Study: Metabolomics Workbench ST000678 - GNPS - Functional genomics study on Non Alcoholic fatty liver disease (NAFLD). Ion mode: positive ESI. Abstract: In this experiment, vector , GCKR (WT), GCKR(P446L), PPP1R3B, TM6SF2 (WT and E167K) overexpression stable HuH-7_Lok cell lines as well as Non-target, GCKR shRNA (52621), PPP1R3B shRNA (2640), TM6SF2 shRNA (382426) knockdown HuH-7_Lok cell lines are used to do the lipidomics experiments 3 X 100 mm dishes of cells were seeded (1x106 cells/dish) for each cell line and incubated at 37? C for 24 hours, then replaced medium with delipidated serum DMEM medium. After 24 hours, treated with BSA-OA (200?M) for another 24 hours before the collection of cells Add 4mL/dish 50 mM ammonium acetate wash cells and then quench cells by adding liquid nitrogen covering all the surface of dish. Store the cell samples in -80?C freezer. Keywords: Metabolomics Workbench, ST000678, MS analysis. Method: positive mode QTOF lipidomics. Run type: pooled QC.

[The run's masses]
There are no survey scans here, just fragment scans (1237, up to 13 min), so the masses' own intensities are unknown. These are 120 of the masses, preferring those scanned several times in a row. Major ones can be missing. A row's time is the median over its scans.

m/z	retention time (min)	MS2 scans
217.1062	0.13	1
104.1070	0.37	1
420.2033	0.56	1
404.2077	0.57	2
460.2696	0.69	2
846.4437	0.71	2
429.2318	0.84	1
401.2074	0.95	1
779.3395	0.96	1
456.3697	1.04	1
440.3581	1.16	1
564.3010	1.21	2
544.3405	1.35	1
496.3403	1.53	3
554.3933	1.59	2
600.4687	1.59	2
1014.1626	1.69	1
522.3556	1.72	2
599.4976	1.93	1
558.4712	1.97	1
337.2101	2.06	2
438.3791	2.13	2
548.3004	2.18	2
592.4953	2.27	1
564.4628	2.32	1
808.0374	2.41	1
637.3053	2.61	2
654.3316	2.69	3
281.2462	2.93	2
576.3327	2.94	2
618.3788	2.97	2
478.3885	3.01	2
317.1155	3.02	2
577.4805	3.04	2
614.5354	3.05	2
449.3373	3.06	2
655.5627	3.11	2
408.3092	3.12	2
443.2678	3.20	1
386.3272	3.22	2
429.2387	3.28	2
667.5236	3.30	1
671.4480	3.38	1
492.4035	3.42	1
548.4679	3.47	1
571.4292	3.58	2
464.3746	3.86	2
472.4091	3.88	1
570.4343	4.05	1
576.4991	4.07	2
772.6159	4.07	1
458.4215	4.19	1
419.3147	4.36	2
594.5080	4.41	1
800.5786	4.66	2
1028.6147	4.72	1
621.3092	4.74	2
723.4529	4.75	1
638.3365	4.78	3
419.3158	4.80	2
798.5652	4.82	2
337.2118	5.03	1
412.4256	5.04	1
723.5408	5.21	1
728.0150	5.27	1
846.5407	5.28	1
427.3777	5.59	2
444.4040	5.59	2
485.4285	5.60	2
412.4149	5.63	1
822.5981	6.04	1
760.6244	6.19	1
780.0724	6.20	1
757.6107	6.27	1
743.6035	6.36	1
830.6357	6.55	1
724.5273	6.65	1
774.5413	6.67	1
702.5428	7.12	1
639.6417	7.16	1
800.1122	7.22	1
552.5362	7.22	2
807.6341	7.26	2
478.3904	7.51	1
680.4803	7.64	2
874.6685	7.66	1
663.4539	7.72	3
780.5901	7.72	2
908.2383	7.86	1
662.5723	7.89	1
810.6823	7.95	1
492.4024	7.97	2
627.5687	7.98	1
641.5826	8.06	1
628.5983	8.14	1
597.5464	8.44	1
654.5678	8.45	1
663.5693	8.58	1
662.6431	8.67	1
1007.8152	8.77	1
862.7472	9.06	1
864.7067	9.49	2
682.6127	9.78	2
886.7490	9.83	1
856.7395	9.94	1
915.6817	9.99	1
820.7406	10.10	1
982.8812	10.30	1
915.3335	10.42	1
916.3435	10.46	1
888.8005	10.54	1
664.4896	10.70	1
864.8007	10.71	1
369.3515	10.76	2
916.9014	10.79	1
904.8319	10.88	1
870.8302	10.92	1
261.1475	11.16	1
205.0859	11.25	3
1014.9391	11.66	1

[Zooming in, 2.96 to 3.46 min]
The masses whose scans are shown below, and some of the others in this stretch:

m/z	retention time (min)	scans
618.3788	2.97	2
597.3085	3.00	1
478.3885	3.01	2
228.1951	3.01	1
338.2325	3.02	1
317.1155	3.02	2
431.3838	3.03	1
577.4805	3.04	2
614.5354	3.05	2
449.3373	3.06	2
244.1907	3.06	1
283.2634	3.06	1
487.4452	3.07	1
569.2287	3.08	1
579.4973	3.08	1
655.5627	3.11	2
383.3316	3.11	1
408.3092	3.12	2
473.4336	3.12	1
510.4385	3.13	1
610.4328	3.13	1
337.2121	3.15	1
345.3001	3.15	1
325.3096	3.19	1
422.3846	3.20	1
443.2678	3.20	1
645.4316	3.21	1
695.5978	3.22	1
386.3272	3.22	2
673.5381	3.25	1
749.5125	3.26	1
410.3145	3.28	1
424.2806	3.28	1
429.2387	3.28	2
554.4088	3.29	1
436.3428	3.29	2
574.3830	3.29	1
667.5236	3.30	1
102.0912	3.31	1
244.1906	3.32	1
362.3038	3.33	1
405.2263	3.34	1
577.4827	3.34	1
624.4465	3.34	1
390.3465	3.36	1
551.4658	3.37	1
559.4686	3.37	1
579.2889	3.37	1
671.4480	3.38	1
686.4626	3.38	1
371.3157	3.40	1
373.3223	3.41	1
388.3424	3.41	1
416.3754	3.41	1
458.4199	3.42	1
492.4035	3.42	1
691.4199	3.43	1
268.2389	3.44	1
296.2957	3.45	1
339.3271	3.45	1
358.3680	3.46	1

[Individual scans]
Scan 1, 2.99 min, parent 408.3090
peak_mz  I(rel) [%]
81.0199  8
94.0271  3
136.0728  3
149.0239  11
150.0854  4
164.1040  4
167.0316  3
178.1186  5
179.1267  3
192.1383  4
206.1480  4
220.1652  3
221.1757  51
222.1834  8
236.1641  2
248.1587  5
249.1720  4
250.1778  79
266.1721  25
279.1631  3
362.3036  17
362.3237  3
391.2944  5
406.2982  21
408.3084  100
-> Composition C24H42NO4+; not identified further. This scan alone may not settle the call.

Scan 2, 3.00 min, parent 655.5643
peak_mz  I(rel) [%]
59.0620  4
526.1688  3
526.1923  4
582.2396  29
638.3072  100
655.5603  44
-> Ion formula probably C38H75N2O6+. This ion alone may not settle the call. Some main peaks are unassigned, so the spectrum may be mixed.

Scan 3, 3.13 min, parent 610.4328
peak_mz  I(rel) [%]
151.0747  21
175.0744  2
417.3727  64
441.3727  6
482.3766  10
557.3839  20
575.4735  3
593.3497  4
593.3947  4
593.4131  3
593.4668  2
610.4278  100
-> Likely formula C34H56O8 ([M+NH4]+, ion C34H60NO8+). Likely class: Prenol lipids.
Candidates for C34H56O8 [M+NH4]+, with the chance of each: Cc1c(OC2OC(C(=O)O)C(O)C(O)C2O)cc2c(c1C)OC(C)(CCCC(C)CCCC(C)CCCC(C)C)CC2 (in silico) (19%) | not listed (81%)
Annotated peaks: 610.4278: C34H60NO8+ (precursor) | 557.3839: C34H53O6+ (2 H2O + NH3 lost) | 482.3766: C32H50O3+• | 441.3727: C30H49O2+ | 417.3727: C28H49O2+ | 151.0747: C9H11O2+

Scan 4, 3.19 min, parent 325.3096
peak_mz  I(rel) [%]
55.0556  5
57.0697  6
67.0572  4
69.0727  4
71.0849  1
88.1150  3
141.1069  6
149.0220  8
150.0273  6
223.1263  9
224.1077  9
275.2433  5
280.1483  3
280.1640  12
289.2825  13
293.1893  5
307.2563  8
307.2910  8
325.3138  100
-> Fragments with one fitting formula: 71.0849 C5H11+, 57.0697 C4H9+. Formula: undetermined. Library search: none.

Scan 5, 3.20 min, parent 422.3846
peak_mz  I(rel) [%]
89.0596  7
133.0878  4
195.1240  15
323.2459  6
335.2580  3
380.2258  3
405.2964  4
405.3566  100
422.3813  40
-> Losses from the precursor: NH3 to 405.3566. Fragments with one fitting formula: 89.0596 C4H9O2+. Formula: undetermined. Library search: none.

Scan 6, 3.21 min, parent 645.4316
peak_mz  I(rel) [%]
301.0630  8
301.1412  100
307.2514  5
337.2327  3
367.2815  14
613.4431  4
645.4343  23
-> Ranked ion formulas (unconfirmed): C33H61N2O10+, score 0.10. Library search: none.

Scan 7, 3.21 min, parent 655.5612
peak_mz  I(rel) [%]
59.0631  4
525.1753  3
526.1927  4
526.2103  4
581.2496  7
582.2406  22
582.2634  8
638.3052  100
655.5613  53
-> Ion formula probably C38H75N2O6+. This ion alone may not settle the call. Some main peaks are unassigned, so the spectrum may be mixed.

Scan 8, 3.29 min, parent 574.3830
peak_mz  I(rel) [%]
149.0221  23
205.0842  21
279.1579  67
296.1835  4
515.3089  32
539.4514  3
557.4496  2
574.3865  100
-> Likely formula C28H58NO7P ([M+Na]+, ion C28H58NNaO7P+). Likely class: Glycerophospholipids.
Annotated peaks: 574.3865: C28H58NNaO7P+ (precursor) | 515.3089: C25H49NaO7P+ (C3H9N lost) | 296.1835: C14H27NNaO4+

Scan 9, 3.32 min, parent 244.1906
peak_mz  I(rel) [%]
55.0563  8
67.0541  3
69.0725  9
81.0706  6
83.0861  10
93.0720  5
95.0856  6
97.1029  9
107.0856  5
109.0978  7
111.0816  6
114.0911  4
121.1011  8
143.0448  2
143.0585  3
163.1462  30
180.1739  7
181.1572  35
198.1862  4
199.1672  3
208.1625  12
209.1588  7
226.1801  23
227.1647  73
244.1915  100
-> Composition C13H26NO3+; not identified further. This ion alone may not settle the call.
Annotated peaks: 244.1915: C13H26NO3+ (precursor) | 227.1647: C13H23O3+ (NH3 lost) | 226.1801: C13H24NO2+ (H2O lost) | 198.1862: C12H24NO+ (CH2O2 lost) | 180.1739: C12H22N+ (CH2O2 + H2O lost) | 121.1011: C9H13+ | 114.0911: C6H12NO+ | 107.0856: C8H11+ | 95.0856: C7H11+ | 83.0861: C6H11+ | 81.0706: C6H9+ | 67.0541: C5H7+

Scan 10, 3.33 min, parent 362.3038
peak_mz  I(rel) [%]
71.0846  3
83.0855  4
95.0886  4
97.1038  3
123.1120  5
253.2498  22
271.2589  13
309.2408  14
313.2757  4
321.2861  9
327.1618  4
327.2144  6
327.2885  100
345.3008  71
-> Ion formula probably C21H41NNaO2+. This ion alone may not settle the call.

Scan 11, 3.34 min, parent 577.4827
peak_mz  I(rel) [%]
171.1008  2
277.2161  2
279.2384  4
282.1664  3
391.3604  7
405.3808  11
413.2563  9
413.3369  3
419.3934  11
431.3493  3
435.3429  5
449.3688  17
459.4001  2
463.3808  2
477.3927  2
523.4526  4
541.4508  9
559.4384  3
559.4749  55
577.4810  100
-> Ion formula probably C36H65O5+.

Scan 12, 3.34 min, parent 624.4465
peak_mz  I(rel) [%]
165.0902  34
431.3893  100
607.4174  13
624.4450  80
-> Likely formula C35H58O8 ([M+NH4]+, ion C35H62NO8+). Likely class: Prenol lipids.
Candidates for C35H58O8 [M+NH4]+, with the chance of each: Cc1c(C)c2c(c(C)c1OC1OC(C(=O)O)C(O)C(O)C1O)CCC(C)(CCCC(C)CCCC(C)CCCC(C)C)O2 (in silico) (23%) | not listed (77%)
Annotated peaks: 624.4450: C35H62NO8+ (precursor) | 607.4174: C35H59O8+ (NH3 lost) | 431.3893: C29H51O2+ | 165.0902: C10H13O2+

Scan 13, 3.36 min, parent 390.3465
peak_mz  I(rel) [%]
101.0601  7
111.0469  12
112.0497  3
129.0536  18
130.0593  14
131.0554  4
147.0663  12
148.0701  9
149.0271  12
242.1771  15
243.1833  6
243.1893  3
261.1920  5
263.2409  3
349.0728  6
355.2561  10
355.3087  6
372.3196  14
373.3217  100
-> Losses from the precursor: NH3 to 373.3217. Ranked ion formulas (unconfirmed): C24H44N3O+, score 0.57. If right, neutral C24H43N3O, [M+H]+. Under C24H44N3O+: assigned ions: 373.3217 C24H41N2O+, 355.3087 C24H39N2+. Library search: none.

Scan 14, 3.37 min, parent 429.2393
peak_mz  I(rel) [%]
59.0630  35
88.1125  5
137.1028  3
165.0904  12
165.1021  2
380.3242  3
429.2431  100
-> Ion formula probably C24H38KO4+. This ion alone may not settle the call.

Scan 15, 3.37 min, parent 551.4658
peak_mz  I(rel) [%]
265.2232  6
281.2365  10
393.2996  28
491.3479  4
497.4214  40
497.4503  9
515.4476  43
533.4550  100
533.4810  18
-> Ion formula probably C34H63O5+.
Candidates for C34H62O5 [M+H]+, with the chance of each: CCC(C)CC(C)CC(C)C(=O)C=C(O)C(C)CC(C)CC=CC(C)C(O)C(C)C(O)CC1CCC(C)(C)O1 (10%) | CCCCCCCCCCCC(O)C1CCC(C(O)CCCCCCCCCCCCC2=CC(C)OC2=O)O1 (in silico) (3%) | not listed (87%)
Annotated peaks: 533.4550: C34H61O4+ (H2O lost) | 515.4476: C34H59O3+ (2 H2O lost) | 497.4214: C30H57O5+ (C4H6 lost) | 393.2996: C24H41O4+

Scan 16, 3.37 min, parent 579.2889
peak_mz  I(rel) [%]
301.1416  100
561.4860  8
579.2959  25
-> Composition C32H44NaO8+; not identified further.

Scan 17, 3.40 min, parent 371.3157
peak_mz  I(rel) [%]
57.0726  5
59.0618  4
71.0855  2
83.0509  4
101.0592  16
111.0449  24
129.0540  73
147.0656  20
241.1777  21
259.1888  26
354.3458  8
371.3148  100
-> Composition C22H43O4+; not identified further. Likely class: Fatty Acyls.
Annotated peaks: 371.3148: C22H43O4+ (precursor) | 259.1888: C14H27O4+ | 147.0656: C6H11O4+ | 129.0540: C6H9O3+ | 111.0449: C6H7O2+ | 101.0592: C5H9O2+

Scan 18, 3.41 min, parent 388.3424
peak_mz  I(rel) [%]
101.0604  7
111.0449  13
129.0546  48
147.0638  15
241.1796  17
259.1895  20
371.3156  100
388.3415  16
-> Composition C22H46NO4+; not identified further. Likely class: Fatty Acyls.
Annotated peaks: 388.3415: C22H46NO4+ (precursor) | 371.3156: C22H43O4+ (NH3 lost) | 259.1895: C14H27O4+ | 129.0546: C6H9O3+ | 111.0449: C6H7O2+ | 101.0604: C5H9O2+

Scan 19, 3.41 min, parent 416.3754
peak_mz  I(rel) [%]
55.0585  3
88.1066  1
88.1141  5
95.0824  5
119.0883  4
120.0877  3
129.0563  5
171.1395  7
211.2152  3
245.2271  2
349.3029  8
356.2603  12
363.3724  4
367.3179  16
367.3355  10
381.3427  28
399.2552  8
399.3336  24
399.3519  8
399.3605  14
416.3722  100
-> Composition C24H50NO4+; not identified further. This scan alone may not settle the call.

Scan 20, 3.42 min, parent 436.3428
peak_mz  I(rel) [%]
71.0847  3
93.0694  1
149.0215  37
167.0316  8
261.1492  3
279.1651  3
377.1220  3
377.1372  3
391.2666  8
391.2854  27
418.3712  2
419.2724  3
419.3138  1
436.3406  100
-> Ion formula probably C26H46NO4+. The call may need more than this one scan.

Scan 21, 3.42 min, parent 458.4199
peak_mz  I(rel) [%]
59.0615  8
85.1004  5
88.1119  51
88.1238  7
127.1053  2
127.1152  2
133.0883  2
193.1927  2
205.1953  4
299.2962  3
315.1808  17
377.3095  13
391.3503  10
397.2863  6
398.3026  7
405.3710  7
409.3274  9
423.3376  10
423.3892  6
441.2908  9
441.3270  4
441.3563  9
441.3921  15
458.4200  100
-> Ion formula probably C27H56NO4+.

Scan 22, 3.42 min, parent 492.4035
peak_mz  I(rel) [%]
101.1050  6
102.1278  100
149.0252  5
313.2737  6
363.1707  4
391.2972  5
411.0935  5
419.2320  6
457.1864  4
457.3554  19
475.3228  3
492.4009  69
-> Fragments with one fitting formula: 102.1278 C6H16N+. Ranked ion formulas (unconfirmed): C30H54NO4+, score 0.27. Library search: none.

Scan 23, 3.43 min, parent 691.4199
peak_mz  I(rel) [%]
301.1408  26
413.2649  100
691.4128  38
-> Ion formula probably C40H60NaO8+. This scan alone may not settle the call.
Annotated peaks: 691.4128: C40H60NaO8+ (precursor) | 413.2649: C24H38NaO4+ | 301.1408: C16H22NaO4+

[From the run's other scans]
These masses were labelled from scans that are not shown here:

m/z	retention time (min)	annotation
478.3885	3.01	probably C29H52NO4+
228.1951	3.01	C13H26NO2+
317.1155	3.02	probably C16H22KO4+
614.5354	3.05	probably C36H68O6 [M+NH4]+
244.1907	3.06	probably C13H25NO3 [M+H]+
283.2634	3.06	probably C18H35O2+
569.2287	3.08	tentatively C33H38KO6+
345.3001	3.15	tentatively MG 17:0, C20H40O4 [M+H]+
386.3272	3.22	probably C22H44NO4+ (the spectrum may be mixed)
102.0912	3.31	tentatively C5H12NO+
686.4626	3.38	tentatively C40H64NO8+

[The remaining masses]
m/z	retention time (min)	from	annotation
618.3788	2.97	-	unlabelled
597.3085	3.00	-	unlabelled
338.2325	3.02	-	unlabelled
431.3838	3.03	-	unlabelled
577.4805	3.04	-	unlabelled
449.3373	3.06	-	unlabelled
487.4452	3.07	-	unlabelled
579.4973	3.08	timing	probably [M+H-H2O]+ of the molecule that gives 614.5354 (C36H68O6)
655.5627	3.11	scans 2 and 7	tentatively C38H75N2O6+ (the spectrum may be mixed)
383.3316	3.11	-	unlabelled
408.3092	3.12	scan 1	probably C24H42NO4+
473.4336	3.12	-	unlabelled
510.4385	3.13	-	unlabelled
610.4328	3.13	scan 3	probably C34H56O8 [M+NH4]+
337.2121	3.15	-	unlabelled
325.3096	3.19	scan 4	unlabelled
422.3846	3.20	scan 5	unlabelled
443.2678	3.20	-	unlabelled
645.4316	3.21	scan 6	unlabelled
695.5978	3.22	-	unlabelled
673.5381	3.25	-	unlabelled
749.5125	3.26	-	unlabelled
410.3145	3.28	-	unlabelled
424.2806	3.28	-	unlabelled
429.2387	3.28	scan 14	tentatively C24H38KO4+
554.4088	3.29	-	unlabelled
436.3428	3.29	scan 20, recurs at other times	tentatively C26H46NO4+ (perhaps background, or a peak's tail)
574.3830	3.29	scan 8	probably C28H58NO7P [M+Na]+
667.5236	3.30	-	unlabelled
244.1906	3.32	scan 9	probably C13H26NO3+
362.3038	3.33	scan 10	tentatively C21H41NNaO2+
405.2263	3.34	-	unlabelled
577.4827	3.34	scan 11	tentatively C36H65O5+
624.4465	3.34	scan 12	probably C35H58O8 [M+NH4]+
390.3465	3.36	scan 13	unlabelled
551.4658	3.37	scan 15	tentatively C34H63O5+
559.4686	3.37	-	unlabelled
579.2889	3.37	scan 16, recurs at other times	C32H44NaO8+ (perhaps background, or a peak's tail)
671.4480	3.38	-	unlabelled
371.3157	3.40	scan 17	C22H43O4+
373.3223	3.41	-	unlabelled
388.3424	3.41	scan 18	C22H46NO4+
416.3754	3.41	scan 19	probably C24H50NO4+
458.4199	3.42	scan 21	tentatively C27H56NO4+
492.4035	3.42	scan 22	unlabelled
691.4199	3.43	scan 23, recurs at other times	tentatively C40H60NaO8+ (perhaps background, or a peak's tail)
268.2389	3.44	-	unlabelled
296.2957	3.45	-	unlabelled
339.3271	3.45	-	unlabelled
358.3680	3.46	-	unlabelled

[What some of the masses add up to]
- At 3.05 min, 2 masses probably come from one molecule, C36H68O6: 614.5354 [M+NH4]+ and 579.4973 [M+H-H2O]+.